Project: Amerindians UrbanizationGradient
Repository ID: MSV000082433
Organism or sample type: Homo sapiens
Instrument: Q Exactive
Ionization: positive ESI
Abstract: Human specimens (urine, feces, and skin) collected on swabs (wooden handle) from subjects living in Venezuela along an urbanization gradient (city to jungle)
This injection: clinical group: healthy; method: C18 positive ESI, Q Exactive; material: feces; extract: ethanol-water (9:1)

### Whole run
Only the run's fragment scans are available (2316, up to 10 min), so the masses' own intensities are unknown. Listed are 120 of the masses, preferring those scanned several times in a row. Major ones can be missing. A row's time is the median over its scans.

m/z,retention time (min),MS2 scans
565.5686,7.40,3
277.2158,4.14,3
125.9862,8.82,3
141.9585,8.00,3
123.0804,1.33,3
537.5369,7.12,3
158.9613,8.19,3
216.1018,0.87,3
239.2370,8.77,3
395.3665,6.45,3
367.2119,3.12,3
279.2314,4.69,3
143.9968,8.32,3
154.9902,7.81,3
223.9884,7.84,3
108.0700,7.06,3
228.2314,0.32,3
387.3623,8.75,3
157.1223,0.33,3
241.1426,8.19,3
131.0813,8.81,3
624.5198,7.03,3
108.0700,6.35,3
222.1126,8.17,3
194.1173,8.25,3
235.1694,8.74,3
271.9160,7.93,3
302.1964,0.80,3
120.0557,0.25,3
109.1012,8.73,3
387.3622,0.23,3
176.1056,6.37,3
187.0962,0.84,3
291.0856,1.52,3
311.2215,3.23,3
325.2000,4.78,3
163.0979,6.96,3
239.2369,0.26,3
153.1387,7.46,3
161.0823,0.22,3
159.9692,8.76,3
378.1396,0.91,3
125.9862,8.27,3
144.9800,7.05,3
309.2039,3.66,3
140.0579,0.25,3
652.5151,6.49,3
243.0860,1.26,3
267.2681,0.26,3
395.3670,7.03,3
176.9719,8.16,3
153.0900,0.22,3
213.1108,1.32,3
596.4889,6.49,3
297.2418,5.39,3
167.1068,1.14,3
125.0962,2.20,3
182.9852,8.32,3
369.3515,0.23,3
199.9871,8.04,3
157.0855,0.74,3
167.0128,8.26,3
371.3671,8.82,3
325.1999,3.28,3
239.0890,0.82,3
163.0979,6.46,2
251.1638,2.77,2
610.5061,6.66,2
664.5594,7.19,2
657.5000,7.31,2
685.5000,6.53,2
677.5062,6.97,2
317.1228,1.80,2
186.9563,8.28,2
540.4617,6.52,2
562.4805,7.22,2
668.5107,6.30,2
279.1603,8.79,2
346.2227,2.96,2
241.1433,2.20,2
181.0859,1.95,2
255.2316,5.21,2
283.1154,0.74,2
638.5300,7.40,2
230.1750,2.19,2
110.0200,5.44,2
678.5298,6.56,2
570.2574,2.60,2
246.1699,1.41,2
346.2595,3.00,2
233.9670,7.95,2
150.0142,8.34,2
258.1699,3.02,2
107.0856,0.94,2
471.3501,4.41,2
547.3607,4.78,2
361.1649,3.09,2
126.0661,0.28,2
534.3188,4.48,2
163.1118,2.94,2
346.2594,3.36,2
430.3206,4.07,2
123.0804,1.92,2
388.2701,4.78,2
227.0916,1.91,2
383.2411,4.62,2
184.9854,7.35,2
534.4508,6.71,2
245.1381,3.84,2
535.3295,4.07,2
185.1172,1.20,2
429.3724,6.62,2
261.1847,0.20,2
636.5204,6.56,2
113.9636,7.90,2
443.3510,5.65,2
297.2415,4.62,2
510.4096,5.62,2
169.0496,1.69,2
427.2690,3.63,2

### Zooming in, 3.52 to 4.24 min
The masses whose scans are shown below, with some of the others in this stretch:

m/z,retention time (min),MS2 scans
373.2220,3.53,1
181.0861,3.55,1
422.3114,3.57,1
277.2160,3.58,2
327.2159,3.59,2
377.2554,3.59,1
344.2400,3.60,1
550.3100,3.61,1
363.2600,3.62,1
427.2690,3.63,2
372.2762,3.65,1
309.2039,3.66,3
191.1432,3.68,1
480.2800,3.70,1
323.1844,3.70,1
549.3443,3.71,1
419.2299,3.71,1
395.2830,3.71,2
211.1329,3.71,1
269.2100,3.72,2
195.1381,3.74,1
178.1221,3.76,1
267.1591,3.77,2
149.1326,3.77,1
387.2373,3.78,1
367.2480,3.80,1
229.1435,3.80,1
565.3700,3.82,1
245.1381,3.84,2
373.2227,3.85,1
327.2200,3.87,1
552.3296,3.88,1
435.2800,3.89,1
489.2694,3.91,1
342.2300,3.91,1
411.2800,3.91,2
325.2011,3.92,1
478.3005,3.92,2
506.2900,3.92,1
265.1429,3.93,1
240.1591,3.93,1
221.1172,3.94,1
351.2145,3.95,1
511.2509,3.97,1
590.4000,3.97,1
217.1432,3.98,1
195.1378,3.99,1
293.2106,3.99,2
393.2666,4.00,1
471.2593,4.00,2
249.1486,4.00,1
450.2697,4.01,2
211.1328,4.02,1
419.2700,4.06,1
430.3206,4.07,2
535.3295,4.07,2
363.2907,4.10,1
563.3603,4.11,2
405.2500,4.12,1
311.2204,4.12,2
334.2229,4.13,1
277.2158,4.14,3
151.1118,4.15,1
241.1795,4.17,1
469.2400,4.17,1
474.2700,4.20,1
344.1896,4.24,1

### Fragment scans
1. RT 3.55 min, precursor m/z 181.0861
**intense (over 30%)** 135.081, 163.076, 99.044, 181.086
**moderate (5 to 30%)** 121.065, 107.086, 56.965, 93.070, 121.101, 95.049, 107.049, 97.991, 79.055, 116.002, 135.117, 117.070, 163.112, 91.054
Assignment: Ion formula C10H13O3+; adduct and structure open. Estimated probability 1.00.
Peak formulas, by exact mass:
  79.055 C6H7+
  91.054 C7H7+ (loss of C3H6O3)
  93.070 C7H9+ (loss of C3H4O3)
  95.049 C6H7O+ (loss of C4H6O2)
  99.044 C5H7O2+ (loss of C5H6O)
  107.049 C7H7O+ (loss of C3H6O2)
  107.086 C8H11+ (loss of C2H2O3)
  117.070 C9H9+ (loss of CH2O2 + H2O)
  121.065 C8H9O+ (loss of C2H4O2)
  135.081 C9H11O+ (loss of CH2O2)
  163.076 C10H11O2+ (loss of H2O)
  181.086 C10H13O3+ precursor

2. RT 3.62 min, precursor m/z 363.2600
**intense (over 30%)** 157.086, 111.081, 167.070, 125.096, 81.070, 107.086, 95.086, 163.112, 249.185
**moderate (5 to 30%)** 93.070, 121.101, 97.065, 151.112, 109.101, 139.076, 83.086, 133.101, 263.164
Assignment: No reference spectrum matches. No confident formula. By mass alone: 163.112 C11H15O+, 157.086 C8H13O3+, 151.112 C10H15O+, 109.101 C8H13+, 107.086 C8H11+, 97.065 C6H9O+, 95.086 C7H11+, 93.070 C7H9+, 83.086 C6H11+, 81.070 C6H9+.

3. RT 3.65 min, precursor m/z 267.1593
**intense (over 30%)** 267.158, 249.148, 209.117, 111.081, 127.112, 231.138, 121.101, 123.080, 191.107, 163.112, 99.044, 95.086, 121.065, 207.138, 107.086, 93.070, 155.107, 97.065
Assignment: Ion formula C15H23O4+; adduct and structure open. Estimated probability 1.00.
Peak formulas, by exact mass:
  93.070 C7H9+
  95.086 C7H11+
  97.065 C6H9O+
  99.044 C5H7O2+
  107.086 C8H11+
  111.081 C7H11O+
  121.065 C8H9O+
  127.112 C8H15O+
  155.107 C9H15O2+
  163.112 C11H15O+
  191.107 C12H15O2+ (loss of C3H8O2)
  207.138 C13H19O2+ (loss of C2H4O2)
  209.117 C12H17O3+ (loss of C3H6O)
  231.138 C15H19O2+ (loss of 2 H2O)
  249.148 C15H21O3+ (loss of H2O)
  267.158 C15H23O4+ precursor

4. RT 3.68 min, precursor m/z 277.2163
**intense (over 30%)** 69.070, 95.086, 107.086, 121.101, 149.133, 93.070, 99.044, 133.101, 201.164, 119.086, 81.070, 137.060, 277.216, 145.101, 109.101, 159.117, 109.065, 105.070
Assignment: Ion formula C18H29O2+; adduct and structure open. Estimated probability 1.00.
Peak formulas, by exact mass:
  69.070 C5H9+
  81.070 C6H9+
  93.070 C7H9+
  95.086 C7H11+
  99.044 C5H7O2+
  105.070 C8H9+
  107.086 C8H11+
  109.065 C7H9O+
  109.101 C8H13+
  119.086 C9H11+
  137.060 C8H9O2+
  145.101 C11H13+
  149.133 C11H17+
  159.117 C12H15+
  201.164 C15H21+ (loss of C3H8O2)
  277.216 C18H29O2+ precursor

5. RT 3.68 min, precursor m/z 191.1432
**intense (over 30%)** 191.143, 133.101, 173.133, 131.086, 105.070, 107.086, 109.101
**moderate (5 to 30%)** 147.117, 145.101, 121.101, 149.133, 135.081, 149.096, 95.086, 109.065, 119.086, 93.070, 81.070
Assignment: Ion formula C13H19O+; adduct and structure open. Estimated probability 1.00.
Peak formulas, by exact mass:
  81.070 C6H9+
  93.070 C7H9+ (loss of C6H10O)
  95.086 C7H11+ (loss of C6H8O)
  105.070 C8H9+ (loss of C5H10O)
  107.086 C8H11+ (loss of C5H8O)
  109.065 C7H9O+ (loss of C6H10)
  109.101 C8H13+ (loss of C5H6O)
  119.086 C9H11+ (loss of C4H8O)
  131.086 C10H11+ (loss of C3H8O)
  135.081 C9H11O+ (loss of C4H8)
  145.101 C11H13+ (loss of C2H6O)
  149.096 C10H13O+ (loss of C3H6)
  149.133 C11H17+ (loss of C2H2O)
  173.133 C13H17+ (loss of H2O)
  191.143 C13H19O+ precursor

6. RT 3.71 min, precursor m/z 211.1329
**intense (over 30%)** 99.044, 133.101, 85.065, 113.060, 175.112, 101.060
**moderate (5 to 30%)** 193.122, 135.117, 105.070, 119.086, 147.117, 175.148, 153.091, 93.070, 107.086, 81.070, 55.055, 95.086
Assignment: Ion formula C12H19O3+; adduct and structure open. Estimated probability 1.00.
Peak formulas, by exact mass:
  55.055 C4H7+
  81.070 C6H9+
  85.065 C5H9O+
  93.070 C7H9+
  95.086 C7H11+
  99.044 C5H7O2+
  101.060 C5H9O2+
  105.070 C8H9+
  107.086 C8H11+
  113.060 C6H9O2+ (loss of C6H10O)
  119.086 C9H11+ (loss of C3H8O3)
  153.091 C9H13O2+ (loss of C3H6O)
  175.112 C12H15O+ (loss of 2 H2O)
  193.122 C12H17O2+ (loss of H2O)

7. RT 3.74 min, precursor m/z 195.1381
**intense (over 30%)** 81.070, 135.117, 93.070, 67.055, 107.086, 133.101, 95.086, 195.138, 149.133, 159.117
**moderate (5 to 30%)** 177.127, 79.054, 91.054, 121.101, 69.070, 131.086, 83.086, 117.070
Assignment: Ion formula C12H19O2+; adduct and structure open. Estimated probability 1.00.
Peak formulas, by exact mass:
  67.055 C5H7+
  69.070 C5H9+
  79.054 C6H7+
  81.070 C6H9+
  83.086 C6H11+
  91.054 C7H7+
  93.070 C7H9+
  95.086 C7H11+
  107.086 C8H11+ (loss of C4H8O2)
  117.070 C9H9+
  131.086 C10H11+
  149.133 C11H17+ (loss of CH2O2)
  159.117 C12H15+ (loss of 2 H2O)
  177.127 C12H17O+ (loss of H2O)
  195.138 C12H19O2+ precursor

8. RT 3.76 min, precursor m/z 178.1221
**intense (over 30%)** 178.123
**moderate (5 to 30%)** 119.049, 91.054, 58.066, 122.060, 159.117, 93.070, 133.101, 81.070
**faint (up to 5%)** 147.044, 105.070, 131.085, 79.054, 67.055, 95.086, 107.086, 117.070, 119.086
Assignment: Ion formula C11H16NO+; adduct and structure open. Estimated probability 1.00.
Structure candidates for C11H16NO [M]+, most likely first:
  (2-formylphenyl)methyl-trimethylazanium, C[N+](C)(C)Cc1ccccc1C=O 16%
  trimethyl(phenacyl)azanium, C[N+](C)(C)CC(=O)c1ccccc1 9%
  (3-formylphenyl)methyl-trimethylazanium, C[N+](C)(C)Cc1cccc(C=O)c1 6%
  none of these 69%
Peak formulas, by exact mass:
  58.066 C3H8N+
  67.055 C5H7+
  79.054 C6H7+ (loss of C5H9NO)
  81.070 C6H9+ (loss of C5H7NO)
  91.054 C7H7+ (loss of C4H9NO)
  93.070 C7H9+ (loss of C4H7NO)
  95.086 C7H11+ (loss of C4H5NO)
  105.070 C8H9+ (loss of C3H7NO)
  107.086 C8H11+ (loss of C3H5NO)
  117.070 C9H9+ (loss of C2H7NO)
  119.049 C8H7O+ (loss of C3H9N)
  119.086 C9H11+ (loss of C2H5NO)
  122.060 C7H8NO+ (loss of C4H8)
  131.085 C10H11+ (loss of CH5NO)
  178.123 C11H16NO+ precursor

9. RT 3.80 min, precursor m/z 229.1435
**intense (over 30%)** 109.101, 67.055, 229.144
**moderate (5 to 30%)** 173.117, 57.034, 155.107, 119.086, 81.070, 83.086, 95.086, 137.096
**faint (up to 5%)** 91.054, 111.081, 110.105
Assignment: Ion C12H21O4+, likely [M+H]+ of C12H20O4; structure open. Estimated probability 0.96.
Peak formulas, by exact mass:
  57.034 C3H5O+
  67.055 C5H7+
  81.070 C6H9+
  83.086 C6H11+
  91.054 C7H7+
  95.086 C7H11+
  109.101 C8H13+
  111.081 C7H11O+
  119.086 C9H11+
  137.096 C9H13O+ (loss of C3H8O3)
  155.107 C9H15O2+ (loss of C3H6O2)
  173.117 C9H17O3+ (loss of C3H4O)
  229.144 C12H21O4+ precursor

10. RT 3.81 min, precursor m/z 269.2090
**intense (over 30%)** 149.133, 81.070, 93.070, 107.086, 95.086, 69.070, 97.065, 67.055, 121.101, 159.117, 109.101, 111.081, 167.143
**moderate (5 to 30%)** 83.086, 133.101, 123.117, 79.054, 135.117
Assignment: Tentative composition C16H29O3+. Estimated probability 0.86.
Peak formulas, by exact mass:
  67.055 C5H7+
  69.070 C5H9+
  79.054 C6H7+
  81.070 C6H9+
  83.086 C6H11+
  93.070 C7H9+
  95.086 C7H11+
  97.065 C6H9O+
  107.086 C8H11+
  109.101 C8H13+
  111.081 C7H11O+
  123.117 C9H15+
  149.133 C11H17+
  167.143 C11H19O+

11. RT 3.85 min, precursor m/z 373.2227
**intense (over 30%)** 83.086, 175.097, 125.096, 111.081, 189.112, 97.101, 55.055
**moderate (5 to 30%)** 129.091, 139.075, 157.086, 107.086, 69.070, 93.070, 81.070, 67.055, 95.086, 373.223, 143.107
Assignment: Tentative composition C19H33O7+. Estimated probability 0.81.
Peak formulas, by exact mass:
  55.055 C4H7+
  67.055 C5H7+
  69.070 C5H9+
  81.070 C6H9+
  83.086 C6H11+
  93.070 C7H9+
  95.086 C7H11+
  97.101 C7H13+
  107.086 C8H11+
  111.081 C7H11O+
  129.091 C7H13O2+
  139.075 C8H11O2+
  143.107 C8H15O2+
  157.086 C8H13O3+
  175.097 C8H15O4+
  189.112 C9H17O4+
  373.223 C19H33O7+ precursor

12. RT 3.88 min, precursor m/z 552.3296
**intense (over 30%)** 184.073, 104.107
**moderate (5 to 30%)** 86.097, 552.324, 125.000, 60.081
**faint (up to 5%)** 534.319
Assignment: Tentatively the lipid LPC 18:2;O2 (C26H50NO9P, [M+H]+). Estimated probability 0.90.
Peak formulas, by exact mass:
  60.081 C3H10N+
  86.097 C5H12N+
  104.107 C5H14NO+
  125.000 C2H6O4P+
  184.073 C5H15NO4P+
  534.319 C26H49NO8P+ (loss of H2O)
  552.324 C26H51NO9P+ precursor

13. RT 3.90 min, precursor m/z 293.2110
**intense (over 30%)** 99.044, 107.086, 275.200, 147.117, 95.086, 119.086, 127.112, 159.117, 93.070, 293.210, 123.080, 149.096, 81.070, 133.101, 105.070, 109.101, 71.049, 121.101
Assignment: Ion formula C18H29O3+; adduct and structure open. Estimated probability 1.00. Likely class: Fatty Acyls.
Peak formulas, by exact mass:
  71.049 C4H7O+
  81.070 C6H9+
  93.070 C7H9+
  95.086 C7H11+
  99.044 C5H7O2+
  105.070 C8H9+
  107.086 C8H11+
  109.101 C8H13+
  119.086 C9H11+
  127.112 C8H15O+
  149.096 C10H13O+
  159.117 C12H15+
  275.200 C18H27O2+ (loss of H2O)
  293.210 C18H29O3+ precursor

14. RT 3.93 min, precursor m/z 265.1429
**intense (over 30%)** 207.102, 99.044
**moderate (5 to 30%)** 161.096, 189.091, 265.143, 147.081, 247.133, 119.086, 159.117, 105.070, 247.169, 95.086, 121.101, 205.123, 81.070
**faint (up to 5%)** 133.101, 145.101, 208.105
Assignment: Ion formula C15H21O4+; adduct and structure open. Estimated probability 1.00.
Peak formulas, by exact mass:
  81.070 C6H9+
  95.086 C7H11+
  99.044 C5H7O2+
  105.070 C8H9+
  119.086 C9H11+
  145.101 C11H13+
  147.081 C10H11O+
  159.117 C12H15+
  161.096 C11H13O+
  189.091 C12H13O2+ (loss of C3H8O2)
  205.123 C13H17O2+ (loss of C2H4O2)
  207.102 C12H15O3+ (loss of C3H6O)
  247.133 C15H19O3+ (loss of H2O)
  265.143 C15H21O4+ precursor

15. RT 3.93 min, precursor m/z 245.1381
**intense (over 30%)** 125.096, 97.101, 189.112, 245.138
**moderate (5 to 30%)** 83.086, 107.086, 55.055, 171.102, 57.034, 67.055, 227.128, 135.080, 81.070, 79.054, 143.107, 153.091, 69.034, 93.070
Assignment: Ion formula C12H21O5+; adduct and structure open. Estimated probability 1.00.
Peak formulas, by exact mass:
  55.055 C4H7+
  57.034 C3H5O+
  67.055 C5H7+
  69.034 C4H5O+
  79.054 C6H7+
  81.070 C6H9+
  83.086 C6H11+
  93.070 C7H9+
  97.101 C7H13+
  107.086 C8H11+
  135.080 C9H11O+
  143.107 C8H15O2+
  153.091 C9H13O2+ (loss of C3H8O3)
  171.102 C9H15O3+ (loss of C3H6O2)
  189.112 C9H17O4+ (loss of C3H4O)
  227.128 C12H19O4+ (loss of H2O)
  245.138 C12H21O5+ precursor

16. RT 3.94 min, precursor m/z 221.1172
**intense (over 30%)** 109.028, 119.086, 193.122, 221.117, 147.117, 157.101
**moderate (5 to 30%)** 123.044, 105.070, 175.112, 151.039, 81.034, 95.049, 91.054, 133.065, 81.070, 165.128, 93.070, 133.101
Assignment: Ion formula C13H17O3+; adduct and structure open. Estimated probability 1.00.
Peak formulas, by exact mass:
  81.034 C5H5O+
  81.070 C6H9+
  91.054 C7H7+
  93.070 C7H9+
  95.049 C6H7O+
  105.070 C8H9+
  109.028 C6H5O2+
  119.086 C9H11+
  123.044 C7H7O2+ (loss of C6H10O)
  133.065 C9H9O+ (loss of C4H8O2)
  151.039 C8H7O3+ (loss of C5H10)
  157.101 C12H13+ (loss of CH2O2 + H2O)
  165.128 C11H17O+ (loss of C2O2)
  175.112 C12H15O+ (loss of CH2O2)
  193.122 C12H17O2+ (loss of CO)
  221.117 C13H17O3+ precursor

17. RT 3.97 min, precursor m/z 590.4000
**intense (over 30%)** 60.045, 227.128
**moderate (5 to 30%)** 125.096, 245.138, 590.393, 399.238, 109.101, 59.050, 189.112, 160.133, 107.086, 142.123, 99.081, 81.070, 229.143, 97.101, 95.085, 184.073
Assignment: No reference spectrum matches. Tentative formulas, best first: C29H56N3O9+, score 0.19. By mass alone: 109.101 C8H13+, 107.086 C8H11+, 99.081 C6H11O+, 97.101 C7H13+, 95.085 C7H11+, 81.070 C6H9+, 60.045 C2H6NO+, 59.050 C3H7O+.

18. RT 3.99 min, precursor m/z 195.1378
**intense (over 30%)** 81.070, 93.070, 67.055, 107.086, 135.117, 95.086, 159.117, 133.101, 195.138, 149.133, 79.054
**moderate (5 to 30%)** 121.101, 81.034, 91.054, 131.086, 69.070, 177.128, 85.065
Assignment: Ion formula C12H19O2+; adduct and structure open. Estimated probability 1.00.
Peak formulas, by exact mass:
  67.055 C5H7+
  69.070 C5H9+
  79.054 C6H7+
  81.034 C5H5O+
  81.070 C6H9+
  85.065 C5H9O+
  91.054 C7H7+
  93.070 C7H9+
  95.086 C7H11+
  107.086 C8H11+ (loss of C4H8O2)
  131.086 C10H11+
  149.133 C11H17+ (loss of CH2O2)
  159.117 C12H15+ (loss of 2 H2O)
  177.128 C12H17O+ (loss of H2O)
  195.138 C12H19O2+ precursor

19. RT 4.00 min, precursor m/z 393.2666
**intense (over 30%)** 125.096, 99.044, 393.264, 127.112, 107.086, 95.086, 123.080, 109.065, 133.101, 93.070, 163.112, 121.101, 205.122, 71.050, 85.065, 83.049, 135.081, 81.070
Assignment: Ion C20H41O5S+; neutral C20H40O5S, RDBE 1; structure open.
Peak formulas, by exact mass:
  71.050 C4H7O+
  81.070 C6H9+
  83.049 C5H7O+
  85.065 C5H9O+
  93.070 C7H9+
  95.086 C7H11+
  99.044 C5H7O2+
  107.086 C8H11+
  109.065 C7H9O+
  127.112 C8H15O+
  135.081 C9H11O+
  163.112 C11H15O+
  205.122 C13H17O2+
  393.264 C20H41O5S+ precursor

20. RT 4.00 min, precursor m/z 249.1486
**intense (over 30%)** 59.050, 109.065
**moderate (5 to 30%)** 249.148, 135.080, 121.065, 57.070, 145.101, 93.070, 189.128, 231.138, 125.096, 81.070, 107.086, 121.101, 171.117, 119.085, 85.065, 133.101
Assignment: Ion formula C15H21O3+; adduct and structure open. Estimated probability 1.00.
Peak formulas, by exact mass:
  57.070 C4H9+
  59.050 C3H7O+
  81.070 C6H9+
  85.065 C5H9O+
  93.070 C7H9+
  107.086 C8H11+
  109.065 C7H9O+
  119.085 C9H11+
  121.065 C8H9O+
  135.080 C9H11O+
  145.101 C11H13+
  171.117 C13H15+ (loss of C2H6O3)
  189.128 C13H17O+ (loss of C2H4O2)
  231.138 C15H19O2+ (loss of H2O)
  249.148 C15H21O3+ precursor

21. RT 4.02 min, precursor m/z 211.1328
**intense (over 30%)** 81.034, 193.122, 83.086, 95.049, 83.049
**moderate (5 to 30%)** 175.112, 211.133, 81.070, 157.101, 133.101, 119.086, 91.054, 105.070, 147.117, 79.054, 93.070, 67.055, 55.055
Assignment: Ion formula C12H19O3+; adduct and structure open. Estimated probability 1.00.
Peak formulas, by exact mass:
  55.055 C4H7+
  67.055 C5H7+
  79.054 C6H7+
  81.034 C5H5O+
  81.070 C6H9+
  83.049 C5H7O+
  83.086 C6H11+
  91.054 C7H7+
  93.070 C7H9+
  95.049 C6H7O+
  105.070 C8H9+
  119.086 C9H11+ (loss of C3H8O3)
  157.101 C12H13+ (loss of 3 H2O)
  175.112 C12H15O+ (loss of 2 H2O)
  193.122 C12H17O2+ (loss of H2O)
  211.133 C12H19O3+ precursor

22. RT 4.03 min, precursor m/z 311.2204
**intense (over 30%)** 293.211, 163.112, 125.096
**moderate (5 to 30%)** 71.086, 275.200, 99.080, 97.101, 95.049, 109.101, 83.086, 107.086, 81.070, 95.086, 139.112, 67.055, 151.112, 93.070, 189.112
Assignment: Ion formula C18H31O4+; adduct and structure open. Estimated probability 1.00.
Peak formulas, by exact mass:
  67.055 C5H7+
  71.086 C5H11+
  81.070 C6H9+
  83.086 C6H11+
  93.070 C7H9+
  95.049 C6H7O+
  95.086 C7H11+
  97.101 C7H13+
  99.080 C6H11O+
  107.086 C8H11+
  109.101 C8H13+
  139.112 C9H15O+
  151.112 C10H15O+
  163.112 C11H15O+
  189.112 C9H17O4+
  275.200 C18H27O2+ (loss of 2 H2O)
  293.211 C18H29O3+ (loss of H2O)

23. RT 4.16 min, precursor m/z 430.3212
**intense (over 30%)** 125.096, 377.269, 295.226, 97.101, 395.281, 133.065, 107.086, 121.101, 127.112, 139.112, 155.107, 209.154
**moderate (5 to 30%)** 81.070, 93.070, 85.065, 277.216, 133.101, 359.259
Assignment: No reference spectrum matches. No confident formula. By mass alone: 107.086 C8H11+, 97.101 C7H13+, 93.070 C7H9+, 85.065 C5H9O+, 81.070 C6H9+.

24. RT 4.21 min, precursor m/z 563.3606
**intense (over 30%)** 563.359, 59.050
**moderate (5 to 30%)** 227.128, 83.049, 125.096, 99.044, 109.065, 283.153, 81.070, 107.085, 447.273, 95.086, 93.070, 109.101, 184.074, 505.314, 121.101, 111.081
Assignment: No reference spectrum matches. No confident formula. By mass alone: 109.101 C8H13+, 109.065 C7H9O+, 107.085 C8H11+, 99.044 C5H7O2+, 95.086 C7H11+, 93.070 C7H9+, 83.049 C5H7O+, 81.070 C6H9+, 59.050 C3H7O+.

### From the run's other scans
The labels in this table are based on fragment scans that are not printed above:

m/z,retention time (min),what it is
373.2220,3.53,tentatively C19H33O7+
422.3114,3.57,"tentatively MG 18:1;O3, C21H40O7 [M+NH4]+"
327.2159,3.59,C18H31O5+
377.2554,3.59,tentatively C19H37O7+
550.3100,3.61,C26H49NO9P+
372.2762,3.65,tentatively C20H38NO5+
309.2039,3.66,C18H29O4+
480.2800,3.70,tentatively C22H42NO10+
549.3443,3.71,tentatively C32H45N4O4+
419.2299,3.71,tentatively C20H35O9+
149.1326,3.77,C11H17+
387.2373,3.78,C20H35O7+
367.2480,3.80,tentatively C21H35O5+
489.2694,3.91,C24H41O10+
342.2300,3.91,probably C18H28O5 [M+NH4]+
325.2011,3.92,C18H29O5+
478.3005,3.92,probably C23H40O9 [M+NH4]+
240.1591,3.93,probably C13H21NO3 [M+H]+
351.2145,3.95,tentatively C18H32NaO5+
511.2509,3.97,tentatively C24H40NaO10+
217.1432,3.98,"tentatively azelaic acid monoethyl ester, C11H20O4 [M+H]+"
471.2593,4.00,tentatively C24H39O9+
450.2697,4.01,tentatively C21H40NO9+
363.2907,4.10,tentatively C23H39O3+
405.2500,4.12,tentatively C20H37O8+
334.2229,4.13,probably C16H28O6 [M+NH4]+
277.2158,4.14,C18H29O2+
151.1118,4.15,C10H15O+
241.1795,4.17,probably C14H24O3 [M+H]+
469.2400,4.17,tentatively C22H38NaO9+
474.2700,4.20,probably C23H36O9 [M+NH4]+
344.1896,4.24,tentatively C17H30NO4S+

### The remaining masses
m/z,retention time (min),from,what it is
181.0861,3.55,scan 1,C10H13O3+
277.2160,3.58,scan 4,C18H29O2+
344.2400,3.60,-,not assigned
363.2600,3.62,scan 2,not assigned
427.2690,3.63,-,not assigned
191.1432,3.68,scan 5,C13H19O+
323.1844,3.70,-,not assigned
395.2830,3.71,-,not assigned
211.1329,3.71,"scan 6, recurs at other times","C12H19O3+ (perhaps background, or a peak's tail)"
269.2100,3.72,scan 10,tentatively C16H29O3+
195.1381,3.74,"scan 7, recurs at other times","C12H19O2+ (perhaps background, or a peak's tail)"
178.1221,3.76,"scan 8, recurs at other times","C11H16NO+ (perhaps background, or a peak's tail)"
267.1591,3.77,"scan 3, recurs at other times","C15H23O4+ (perhaps background, or a peak's tail)"
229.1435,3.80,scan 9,probably C12H20O4 [M+H]+
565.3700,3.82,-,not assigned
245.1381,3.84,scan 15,C12H21O5+
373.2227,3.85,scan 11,tentatively C19H33O7+
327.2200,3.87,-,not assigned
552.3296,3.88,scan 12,"tentatively LPC 18:2;O2, C26H50NO9P [M+H]+"
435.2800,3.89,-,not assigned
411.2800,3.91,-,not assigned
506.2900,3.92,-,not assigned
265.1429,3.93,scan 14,C15H21O4+
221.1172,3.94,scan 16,C13H17O3+
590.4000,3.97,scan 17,not assigned
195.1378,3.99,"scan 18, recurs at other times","C12H19O2+ (perhaps background, or a peak's tail)"
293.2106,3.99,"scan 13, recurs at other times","C18H29O3+ (perhaps background, or a peak's tail)"
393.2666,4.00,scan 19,C20H41O5S+
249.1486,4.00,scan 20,C15H21O3+
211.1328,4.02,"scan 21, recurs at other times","C12H19O3+ (perhaps background, or a peak's tail)"
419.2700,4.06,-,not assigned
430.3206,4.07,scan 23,not assigned
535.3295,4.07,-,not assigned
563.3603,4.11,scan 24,not assigned
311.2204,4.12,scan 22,C18H31O4+